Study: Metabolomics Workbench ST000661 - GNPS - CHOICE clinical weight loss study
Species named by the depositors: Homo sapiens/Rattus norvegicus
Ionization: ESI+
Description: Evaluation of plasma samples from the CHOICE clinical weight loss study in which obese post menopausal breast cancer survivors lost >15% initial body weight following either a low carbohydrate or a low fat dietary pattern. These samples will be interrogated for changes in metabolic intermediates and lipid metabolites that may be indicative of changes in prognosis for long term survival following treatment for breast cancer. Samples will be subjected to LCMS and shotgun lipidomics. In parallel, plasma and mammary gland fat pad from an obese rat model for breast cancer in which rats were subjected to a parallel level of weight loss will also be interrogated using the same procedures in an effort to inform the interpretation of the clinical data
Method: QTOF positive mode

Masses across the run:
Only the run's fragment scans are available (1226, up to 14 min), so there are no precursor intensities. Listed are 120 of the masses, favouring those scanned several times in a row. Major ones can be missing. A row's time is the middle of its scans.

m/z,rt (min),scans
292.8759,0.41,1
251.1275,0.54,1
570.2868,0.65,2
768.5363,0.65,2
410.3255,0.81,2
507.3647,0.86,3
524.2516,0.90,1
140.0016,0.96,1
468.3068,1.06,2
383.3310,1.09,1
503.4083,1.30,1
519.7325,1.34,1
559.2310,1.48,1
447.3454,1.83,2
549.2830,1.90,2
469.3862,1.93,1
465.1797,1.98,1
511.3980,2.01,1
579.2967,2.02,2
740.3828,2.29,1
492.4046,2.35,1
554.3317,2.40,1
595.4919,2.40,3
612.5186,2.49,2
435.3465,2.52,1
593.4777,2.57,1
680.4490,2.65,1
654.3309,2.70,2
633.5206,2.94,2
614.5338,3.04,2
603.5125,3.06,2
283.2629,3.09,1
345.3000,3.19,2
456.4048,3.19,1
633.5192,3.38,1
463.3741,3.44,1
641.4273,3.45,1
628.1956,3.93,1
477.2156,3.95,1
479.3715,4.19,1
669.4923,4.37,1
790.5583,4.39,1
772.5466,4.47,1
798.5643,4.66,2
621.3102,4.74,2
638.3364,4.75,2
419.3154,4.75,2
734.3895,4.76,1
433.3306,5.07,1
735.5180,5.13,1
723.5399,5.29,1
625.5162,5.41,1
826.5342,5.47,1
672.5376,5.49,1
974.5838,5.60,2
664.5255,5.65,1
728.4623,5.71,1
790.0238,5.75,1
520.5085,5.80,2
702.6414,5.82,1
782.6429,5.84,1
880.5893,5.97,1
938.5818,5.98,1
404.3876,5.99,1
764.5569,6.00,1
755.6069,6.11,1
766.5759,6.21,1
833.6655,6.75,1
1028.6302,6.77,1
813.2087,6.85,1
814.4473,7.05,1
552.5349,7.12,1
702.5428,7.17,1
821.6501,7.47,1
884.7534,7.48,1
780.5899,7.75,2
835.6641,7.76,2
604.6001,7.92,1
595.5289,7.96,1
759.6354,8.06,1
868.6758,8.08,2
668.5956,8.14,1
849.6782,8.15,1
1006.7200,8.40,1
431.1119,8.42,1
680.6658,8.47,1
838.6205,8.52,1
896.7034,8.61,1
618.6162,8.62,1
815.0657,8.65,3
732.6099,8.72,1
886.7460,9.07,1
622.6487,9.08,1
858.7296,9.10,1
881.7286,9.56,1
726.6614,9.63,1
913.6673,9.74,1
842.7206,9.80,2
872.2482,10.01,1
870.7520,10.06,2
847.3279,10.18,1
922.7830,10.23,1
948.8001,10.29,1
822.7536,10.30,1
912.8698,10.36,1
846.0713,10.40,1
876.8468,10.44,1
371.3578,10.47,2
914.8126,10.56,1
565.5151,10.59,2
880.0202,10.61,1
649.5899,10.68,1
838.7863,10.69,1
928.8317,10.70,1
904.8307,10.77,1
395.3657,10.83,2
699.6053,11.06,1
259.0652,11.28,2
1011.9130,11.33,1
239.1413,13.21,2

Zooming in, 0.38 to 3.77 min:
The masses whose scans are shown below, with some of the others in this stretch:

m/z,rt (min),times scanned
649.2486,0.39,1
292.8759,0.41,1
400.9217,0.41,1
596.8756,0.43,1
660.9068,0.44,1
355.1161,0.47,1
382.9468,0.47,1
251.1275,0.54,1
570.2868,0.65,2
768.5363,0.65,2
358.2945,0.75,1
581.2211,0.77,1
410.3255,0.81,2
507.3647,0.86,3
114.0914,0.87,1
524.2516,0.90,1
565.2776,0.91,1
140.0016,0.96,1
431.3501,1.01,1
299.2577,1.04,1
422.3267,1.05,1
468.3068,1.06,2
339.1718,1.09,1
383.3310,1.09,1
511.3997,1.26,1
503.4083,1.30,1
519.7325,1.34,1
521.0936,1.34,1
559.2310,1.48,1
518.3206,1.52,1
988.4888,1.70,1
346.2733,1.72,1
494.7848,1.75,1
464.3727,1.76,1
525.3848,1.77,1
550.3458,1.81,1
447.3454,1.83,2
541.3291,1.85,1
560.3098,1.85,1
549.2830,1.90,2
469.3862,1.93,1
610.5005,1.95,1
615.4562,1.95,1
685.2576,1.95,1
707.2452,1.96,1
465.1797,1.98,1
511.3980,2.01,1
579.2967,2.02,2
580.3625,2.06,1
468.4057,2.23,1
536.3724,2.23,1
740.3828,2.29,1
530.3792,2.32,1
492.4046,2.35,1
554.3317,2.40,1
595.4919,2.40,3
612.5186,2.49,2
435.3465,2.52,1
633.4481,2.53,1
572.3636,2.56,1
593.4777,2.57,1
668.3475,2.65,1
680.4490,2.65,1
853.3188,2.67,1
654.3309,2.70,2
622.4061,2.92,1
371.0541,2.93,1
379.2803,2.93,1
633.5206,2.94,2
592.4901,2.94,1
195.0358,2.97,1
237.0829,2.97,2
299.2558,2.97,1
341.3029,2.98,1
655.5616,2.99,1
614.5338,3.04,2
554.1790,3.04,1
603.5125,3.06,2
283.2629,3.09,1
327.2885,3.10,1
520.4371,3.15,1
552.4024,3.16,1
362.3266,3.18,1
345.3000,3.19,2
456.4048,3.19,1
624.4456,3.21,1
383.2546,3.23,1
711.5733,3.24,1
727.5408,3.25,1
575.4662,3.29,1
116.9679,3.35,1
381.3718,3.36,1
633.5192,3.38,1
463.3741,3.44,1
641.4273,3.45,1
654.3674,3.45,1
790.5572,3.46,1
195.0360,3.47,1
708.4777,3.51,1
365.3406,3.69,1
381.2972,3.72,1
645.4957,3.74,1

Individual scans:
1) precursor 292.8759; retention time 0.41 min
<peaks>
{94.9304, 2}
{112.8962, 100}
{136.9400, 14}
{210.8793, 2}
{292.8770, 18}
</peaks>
Probably not a sample metabolite as such: salt cluster ion, C2H6O6ClPNaK2+. (p = 0.95)

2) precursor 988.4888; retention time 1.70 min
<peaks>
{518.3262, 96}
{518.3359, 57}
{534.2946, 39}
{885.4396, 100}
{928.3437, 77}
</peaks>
Tentative composition C51H67N9NaO10+. (p = 0.51)

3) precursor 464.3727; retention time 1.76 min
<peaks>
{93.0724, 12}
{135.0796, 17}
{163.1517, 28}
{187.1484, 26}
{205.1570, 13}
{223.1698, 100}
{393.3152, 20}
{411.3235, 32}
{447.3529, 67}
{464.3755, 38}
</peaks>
Ion formula C28H50NO4+; adduct and structure open. A better scan would help confirm this. (p = 0.93).
Peak formulas, by exact mass:
  135.0796: C9H11O+
  187.1484: C14H19+
  223.1698: C14H23O2+
  393.3152: C28H41O+
  464.3755: C28H50NO4+ (precursor)

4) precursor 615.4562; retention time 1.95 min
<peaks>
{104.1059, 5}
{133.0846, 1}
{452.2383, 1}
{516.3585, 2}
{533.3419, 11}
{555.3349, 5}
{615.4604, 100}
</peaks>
Ion formula C36H64NaO6+; adduct and structure open. This ion alone may not settle the call.

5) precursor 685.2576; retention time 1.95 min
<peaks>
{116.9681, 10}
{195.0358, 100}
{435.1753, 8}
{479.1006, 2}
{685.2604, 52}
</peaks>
Ion C36H40F3N2O6S+; neutral C36H39F3N2O6S, RDBE 17; structure open.
Peak formulas, by exact mass:
  116.9681: C3FNOS+•
  685.2604: C36H40F3N2O6S+ (precursor)

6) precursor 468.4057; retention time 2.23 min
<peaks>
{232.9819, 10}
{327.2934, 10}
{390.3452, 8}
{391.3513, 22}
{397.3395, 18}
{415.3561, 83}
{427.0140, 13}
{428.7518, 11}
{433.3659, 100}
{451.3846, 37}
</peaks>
C28H54NO4+; most likely C28H50O4 as [M+NH4]+. No structure assigned. A better scan would help confirm this. (p = 0.72).
Peak formulas, by exact mass:
  415.3561: C28H47O2+
  433.3659: C28H49O3+

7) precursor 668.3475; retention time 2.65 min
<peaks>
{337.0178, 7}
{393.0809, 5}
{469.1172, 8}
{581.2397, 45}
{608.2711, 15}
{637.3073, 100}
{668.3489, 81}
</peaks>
Level 4: C36H42FN9O3 | [M+H]+.
Peak formulas, by exact mass:
  469.1172: C23H14FN8O3+
  581.2397: C31H30FN8O3+
  637.3073: C35H38FN8O3+
  668.3489: C36H43FN9O3+ (precursor)

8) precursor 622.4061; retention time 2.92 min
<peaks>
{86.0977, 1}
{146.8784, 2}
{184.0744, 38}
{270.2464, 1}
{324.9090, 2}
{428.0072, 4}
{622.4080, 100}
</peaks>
Likely the lipid PC 23:1;O (C31H60NO9P, [M+H]+). (p = 0.75).
Peak formulas, by exact mass:
  184.0744: C5H15NO4P+
  622.4080: C31H61NO9P+ (precursor)

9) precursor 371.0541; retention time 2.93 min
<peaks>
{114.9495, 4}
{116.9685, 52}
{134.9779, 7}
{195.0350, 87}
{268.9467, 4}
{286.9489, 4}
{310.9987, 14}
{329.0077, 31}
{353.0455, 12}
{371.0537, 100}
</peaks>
Likely metal adduct ion. (p = 0.78)

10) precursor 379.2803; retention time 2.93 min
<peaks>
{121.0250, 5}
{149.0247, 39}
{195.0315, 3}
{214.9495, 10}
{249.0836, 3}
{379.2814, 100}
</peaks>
Ion formula C21H40NaO4+; adduct and structure open. This ion alone may not settle the call.

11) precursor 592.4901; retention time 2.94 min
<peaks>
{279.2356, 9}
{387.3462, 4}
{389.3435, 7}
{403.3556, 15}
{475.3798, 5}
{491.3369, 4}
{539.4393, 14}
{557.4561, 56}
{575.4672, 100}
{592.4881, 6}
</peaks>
C36H66NO5+; most likely C36H62O5 as [M+NH4]+. No structure assigned. (p = 0.92).
Peak formulas, by exact mass:
  389.3435: C26H45O2+
  403.3556: C27H47O2+
  475.3798: C30H51O4+
  557.4561: C36H61O4+
  575.4672: C36H63O5+
  592.4881: C36H66NO5+ (precursor)

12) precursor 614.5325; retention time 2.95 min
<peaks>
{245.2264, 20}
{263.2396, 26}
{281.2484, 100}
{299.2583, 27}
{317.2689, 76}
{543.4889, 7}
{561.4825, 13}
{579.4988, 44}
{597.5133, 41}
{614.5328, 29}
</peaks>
C36H72NO6+; most likely C36H68O6 as [M+NH4]+. No structure assigned. (p = 0.90).
Peak formulas, by exact mass:
  245.2264: C18H29+
  281.2484: C18H33O2+
  299.2583: C18H35O3+
  317.2689: C18H37O4+
  579.4988: C36H67O5+
  614.5328: C36H72NO6+ (precursor)

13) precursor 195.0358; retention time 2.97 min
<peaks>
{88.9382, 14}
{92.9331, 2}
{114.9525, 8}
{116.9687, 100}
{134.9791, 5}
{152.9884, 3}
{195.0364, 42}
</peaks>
Likely inorganic or metal-containing ion. (p = 0.80)

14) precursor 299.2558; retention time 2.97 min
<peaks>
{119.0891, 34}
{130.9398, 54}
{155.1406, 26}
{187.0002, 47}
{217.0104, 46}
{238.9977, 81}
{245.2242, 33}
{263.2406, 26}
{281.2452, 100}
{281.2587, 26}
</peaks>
Ion formula C18H35O3+; adduct and structure open. A better scan would help confirm this. Much of the strong signal is not assigned to this ion.

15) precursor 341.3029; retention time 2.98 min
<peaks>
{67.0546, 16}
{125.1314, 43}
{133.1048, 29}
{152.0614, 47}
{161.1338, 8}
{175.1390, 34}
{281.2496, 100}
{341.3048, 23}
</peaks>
Tentative composition C21H41O3+. A better scan would help confirm this.

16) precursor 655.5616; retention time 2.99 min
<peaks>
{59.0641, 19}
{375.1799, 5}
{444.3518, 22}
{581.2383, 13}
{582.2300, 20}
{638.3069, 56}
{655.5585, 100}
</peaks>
Tentative composition C38H75N2O6+. This ion alone may not settle the call.

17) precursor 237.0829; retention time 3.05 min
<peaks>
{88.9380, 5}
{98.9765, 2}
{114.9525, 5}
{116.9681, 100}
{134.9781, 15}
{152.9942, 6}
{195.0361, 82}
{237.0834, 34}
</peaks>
Likely inorganic or metal-containing ion. (p = 0.93)

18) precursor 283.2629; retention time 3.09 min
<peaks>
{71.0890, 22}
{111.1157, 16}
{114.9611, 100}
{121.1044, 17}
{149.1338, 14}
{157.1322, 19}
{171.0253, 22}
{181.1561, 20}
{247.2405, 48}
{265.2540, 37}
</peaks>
Ion formula C18H35O2+; adduct and structure open. Much of the strong signal is not assigned to this ion.

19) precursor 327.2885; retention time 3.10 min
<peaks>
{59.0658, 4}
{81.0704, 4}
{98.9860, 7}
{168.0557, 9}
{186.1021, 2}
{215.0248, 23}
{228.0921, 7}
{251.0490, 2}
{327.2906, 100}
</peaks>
Tentative composition C20H39O3+. A better scan would help confirm this.

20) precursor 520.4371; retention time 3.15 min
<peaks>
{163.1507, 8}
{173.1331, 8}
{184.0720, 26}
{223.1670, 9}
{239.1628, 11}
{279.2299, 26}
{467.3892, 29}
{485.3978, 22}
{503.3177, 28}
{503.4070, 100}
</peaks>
Small ions: 173.1331 C13H17+.

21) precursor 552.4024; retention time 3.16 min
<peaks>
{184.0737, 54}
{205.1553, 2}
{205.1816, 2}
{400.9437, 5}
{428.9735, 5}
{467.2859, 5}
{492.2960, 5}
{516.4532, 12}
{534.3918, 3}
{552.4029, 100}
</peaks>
C28H59NO7P+; most likely C28H58NO7P as [M+H]+. No structure assigned. (p = 0.98).
Peak formulas, by exact mass:
  184.0737: C5H15NO4P+
  534.3918: C28H57NO6P+
  552.4029: C28H59NO7P+ (precursor)

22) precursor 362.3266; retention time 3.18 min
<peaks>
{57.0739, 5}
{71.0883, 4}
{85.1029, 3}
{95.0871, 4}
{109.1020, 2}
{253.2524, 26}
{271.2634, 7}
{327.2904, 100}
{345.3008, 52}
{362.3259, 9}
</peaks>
Likely the lipid MG 17:0 (C20H40O4, [M+NH4]+). (p = 0.83).
Peak formulas, by exact mass:
  253.2524: C17H33O+
  271.2634: C17H35O2+
  327.2904: C20H39O3+
  345.3008: C20H41O4+
  362.3259: C20H44NO4+ (precursor)

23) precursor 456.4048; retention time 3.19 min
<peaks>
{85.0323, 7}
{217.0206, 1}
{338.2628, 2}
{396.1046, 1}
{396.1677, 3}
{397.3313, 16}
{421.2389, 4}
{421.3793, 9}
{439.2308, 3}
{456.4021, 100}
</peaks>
Tentative composition C27H54NO4+.

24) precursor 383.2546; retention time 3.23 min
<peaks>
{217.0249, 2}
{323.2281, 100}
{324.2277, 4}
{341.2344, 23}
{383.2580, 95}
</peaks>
Elutes with scan 22, and the two masses fit one molecule, C20H40O4, as [M+NH4]+ there and [M+K]+ here. That would make the ion C20H40KO4+.

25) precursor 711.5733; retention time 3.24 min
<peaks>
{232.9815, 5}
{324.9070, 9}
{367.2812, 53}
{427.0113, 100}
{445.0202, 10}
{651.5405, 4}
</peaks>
Comes out with scan 22, and together they fit one molecule, C20H40O4, as [M+NH4]+ there and [2M+Na]+ here. So this ion is probably C40H80NaO8+.

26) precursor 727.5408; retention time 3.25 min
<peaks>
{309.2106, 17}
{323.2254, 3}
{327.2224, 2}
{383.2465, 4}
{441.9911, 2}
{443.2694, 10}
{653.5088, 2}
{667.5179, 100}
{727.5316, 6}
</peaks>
Formula candidates: C38H81O8P2+ 0.10.

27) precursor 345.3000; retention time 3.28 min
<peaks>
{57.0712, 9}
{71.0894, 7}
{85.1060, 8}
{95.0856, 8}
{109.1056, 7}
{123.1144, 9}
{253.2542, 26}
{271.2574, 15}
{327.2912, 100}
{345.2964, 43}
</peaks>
Elutes with scan 22, and together they fit one molecule, C20H40O4, as [M+NH4]+ there and [M+H]+ here. Tentatively the lipid MG 17:0 (C20H40O4, [M+H]+). A better scan would help confirm this. (p = 0.60).
Peak formulas, by exact mass:
  95.0856: C7H11+
  253.2542: C17H33O+
  327.2912: C20H39O3+
  345.2964: C20H41O4+ (precursor)

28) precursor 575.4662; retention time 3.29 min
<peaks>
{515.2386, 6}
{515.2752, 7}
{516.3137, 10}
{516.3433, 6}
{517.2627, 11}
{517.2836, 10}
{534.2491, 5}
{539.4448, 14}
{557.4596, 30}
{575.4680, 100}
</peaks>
Tentative composition C36H63O5+.

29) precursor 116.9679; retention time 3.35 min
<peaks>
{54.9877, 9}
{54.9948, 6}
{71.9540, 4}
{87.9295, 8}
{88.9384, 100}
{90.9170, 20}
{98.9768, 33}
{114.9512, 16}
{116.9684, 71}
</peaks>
Likely inorganic or metal-containing ion. (p = 0.80)

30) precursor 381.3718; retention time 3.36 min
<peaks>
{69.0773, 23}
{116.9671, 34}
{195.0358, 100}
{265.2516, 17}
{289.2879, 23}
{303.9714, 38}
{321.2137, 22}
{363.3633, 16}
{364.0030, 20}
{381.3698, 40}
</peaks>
Tentative composition C25H49O2+. A better scan would help confirm this.

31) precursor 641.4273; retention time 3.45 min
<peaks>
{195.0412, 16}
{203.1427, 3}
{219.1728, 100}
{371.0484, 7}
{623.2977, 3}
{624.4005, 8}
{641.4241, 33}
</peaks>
Formula candidates: C36H57N4O6+ 0.09.

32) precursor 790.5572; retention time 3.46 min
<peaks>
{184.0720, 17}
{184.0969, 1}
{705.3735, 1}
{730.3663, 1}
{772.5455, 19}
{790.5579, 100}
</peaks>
Likely the lipid PC 34:2;O2 (C42H80NO10P, [M+H]+). (p = 0.71).
Peak formulas, by exact mass:
  772.5455: C42H79NO9P+
  790.5579: C42H81NO10P+ (precursor)

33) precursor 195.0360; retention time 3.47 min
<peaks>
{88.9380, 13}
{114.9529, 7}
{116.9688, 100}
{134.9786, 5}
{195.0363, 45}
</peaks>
Likely inorganic or metal-containing ion. (p = 0.80)

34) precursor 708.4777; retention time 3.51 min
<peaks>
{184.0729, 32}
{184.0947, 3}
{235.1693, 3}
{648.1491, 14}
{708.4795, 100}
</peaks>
Tentative composition C36H71NO10P+. (p = 0.78).
Peak formulas, by exact mass:
  184.0729: C5H15NO4P+
  235.1693: C15H23O2+
  708.4795: C36H71NO10P+ (precursor)

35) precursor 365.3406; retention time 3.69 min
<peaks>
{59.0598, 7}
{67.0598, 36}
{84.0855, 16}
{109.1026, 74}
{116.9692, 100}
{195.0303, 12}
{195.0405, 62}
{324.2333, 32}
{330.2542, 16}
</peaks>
Tentative composition C24H45O2+. This ion alone may not settle the call.

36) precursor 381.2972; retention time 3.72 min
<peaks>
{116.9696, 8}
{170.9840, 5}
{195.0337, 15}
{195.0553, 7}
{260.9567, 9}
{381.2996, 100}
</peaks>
Ion formula C21H42NaO4+; adduct and structure open. This ion alone may not settle the call.

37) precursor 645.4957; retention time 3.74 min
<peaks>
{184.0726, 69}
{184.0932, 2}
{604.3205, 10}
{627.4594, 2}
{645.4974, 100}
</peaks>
[M+H]+ of SM 30:2;O2, C35H69N2O6P (rule-based lipid annotation).
Peak formulas, by exact mass:
  184.0726: C5H15NO4P+
  645.4974: C35H70N2O6P+ (precursor)

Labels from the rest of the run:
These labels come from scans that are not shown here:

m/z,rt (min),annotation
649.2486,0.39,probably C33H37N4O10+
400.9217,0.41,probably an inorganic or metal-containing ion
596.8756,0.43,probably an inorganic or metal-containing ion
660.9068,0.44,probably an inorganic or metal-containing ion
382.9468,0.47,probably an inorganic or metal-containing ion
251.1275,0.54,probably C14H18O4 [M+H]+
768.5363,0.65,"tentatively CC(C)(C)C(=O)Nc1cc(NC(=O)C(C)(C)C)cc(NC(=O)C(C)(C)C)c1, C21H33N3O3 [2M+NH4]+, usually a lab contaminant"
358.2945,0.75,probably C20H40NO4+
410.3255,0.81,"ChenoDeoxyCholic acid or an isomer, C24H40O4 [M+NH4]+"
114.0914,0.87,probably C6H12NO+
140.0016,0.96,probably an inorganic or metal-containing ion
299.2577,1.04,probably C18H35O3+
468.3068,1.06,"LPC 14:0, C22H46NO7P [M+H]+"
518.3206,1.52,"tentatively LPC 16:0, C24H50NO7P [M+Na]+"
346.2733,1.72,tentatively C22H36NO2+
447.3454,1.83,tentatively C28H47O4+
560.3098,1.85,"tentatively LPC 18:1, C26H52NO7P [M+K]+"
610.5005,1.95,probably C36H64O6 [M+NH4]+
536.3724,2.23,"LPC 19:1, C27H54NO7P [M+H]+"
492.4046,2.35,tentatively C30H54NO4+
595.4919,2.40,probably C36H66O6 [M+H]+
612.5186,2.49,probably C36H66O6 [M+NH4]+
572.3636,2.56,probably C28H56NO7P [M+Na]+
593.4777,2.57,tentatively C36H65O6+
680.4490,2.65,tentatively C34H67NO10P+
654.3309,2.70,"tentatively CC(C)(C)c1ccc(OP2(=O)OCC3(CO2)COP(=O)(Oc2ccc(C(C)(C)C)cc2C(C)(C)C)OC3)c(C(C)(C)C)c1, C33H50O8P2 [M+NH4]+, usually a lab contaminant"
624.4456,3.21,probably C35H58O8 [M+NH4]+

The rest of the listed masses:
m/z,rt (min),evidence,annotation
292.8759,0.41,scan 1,probably a salt cluster ion
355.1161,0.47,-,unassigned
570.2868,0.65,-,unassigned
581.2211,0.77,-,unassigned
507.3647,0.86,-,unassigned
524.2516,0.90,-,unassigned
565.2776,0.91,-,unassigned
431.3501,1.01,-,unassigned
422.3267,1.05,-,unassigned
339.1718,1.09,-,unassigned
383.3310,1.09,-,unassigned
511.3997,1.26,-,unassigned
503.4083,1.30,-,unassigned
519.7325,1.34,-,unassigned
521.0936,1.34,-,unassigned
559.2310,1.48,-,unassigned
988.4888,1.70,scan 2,tentatively C51H67N9NaO10+
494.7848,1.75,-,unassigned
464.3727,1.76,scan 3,probably C28H50NO4+
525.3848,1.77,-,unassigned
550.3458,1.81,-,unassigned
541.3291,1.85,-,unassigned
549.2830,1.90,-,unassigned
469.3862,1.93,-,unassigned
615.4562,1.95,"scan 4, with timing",probably [M+Na]+ of the molecule that gives 610.5005 (C36H64O6)
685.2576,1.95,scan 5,C36H40F3N2O6S+
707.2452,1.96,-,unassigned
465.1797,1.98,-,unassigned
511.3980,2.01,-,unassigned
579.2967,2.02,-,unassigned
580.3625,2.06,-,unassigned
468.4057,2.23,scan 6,probably C28H50O4 [M+NH4]+
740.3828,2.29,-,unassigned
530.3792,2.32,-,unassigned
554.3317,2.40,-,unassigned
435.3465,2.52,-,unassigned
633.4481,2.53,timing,probably [M+K]+ of the molecule that gives 612.5186 (C36H66O6)
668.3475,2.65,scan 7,probably C36H42FN9O3 [M+H]+
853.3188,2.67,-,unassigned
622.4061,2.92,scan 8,"likely PC 23:1;O, C31H60NO9P [M+H]+"
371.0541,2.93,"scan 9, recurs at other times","probably a metal adduct ion (perhaps background, or a peak's tail)"
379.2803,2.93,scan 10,probably C21H40NaO4+
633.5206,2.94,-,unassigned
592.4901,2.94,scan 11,probably C36H62O5 [M+NH4]+
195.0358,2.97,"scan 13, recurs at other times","probably an inorganic or metal-containing ion (perhaps background, or a peak's tail)"
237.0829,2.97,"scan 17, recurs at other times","probably an inorganic or metal-containing ion (perhaps background, or a peak's tail)"
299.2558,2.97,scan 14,probably C18H35O3+ (the spectrum may be mixed)
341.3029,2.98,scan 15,tentatively C21H41O3+
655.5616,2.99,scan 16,tentatively C38H75N2O6+
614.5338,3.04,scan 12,probably C36H68O6 [M+NH4]+
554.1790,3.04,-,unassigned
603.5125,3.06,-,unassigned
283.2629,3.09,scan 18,probably C18H35O2+ (the spectrum may be mixed)
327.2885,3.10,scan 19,tentatively C20H39O3+
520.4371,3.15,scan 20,unassigned
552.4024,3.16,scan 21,probably C28H58NO7P [M+H]+
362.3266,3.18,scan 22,"likely MG 17:0, C20H40O4 [M+NH4]+"
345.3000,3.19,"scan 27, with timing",probably [M+H]+ of the molecule that gives 362.3266 (likely MG 17:0)
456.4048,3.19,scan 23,tentatively C27H54NO4+
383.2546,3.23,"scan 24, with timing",probably [M+K]+ of the molecule that gives 362.3266 (likely MG 17:0)
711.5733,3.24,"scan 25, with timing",probably [2M+Na]+ of the molecule that gives 362.3266 (likely MG 17:0)
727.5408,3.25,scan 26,unassigned
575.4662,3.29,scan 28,tentatively C36H63O5+
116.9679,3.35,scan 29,probably an inorganic or metal-containing ion
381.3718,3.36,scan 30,tentatively C25H49O2+
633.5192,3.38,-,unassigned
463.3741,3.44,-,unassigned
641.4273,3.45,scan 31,unassigned
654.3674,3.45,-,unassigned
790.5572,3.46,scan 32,"likely PC 34:2;O2, C42H80NO10P [M+H]+"
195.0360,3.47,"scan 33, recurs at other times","probably an inorganic or metal-containing ion (perhaps background, or a peak's tail)"
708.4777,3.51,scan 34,tentatively C36H71NO10P+
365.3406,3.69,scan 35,tentatively C24H45O2+
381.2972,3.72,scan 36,probably C21H42NaO4+
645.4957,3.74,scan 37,"SM 30:2;O2, C35H69N2O6P [M+H]+"

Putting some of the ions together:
- At 1.95 min, 2 masses probably come from one molecule, C36H64O6: 610.5005 [M+NH4]+ and 615.4562 [M+Na]+.
- At 2.49 min, 2 masses probably come from one molecule, C36H66O6: 612.5186 [M+NH4]+ and 633.4481 [M+K]+.
- At 3.18 min, 4 masses probably come from one molecule, likely MG 17:0 (C20H40O4): 362.3266 [M+NH4]+, 345.3000 [M+H]+, 383.2546 [M+K]+ and 711.5733 [2M+Na]+.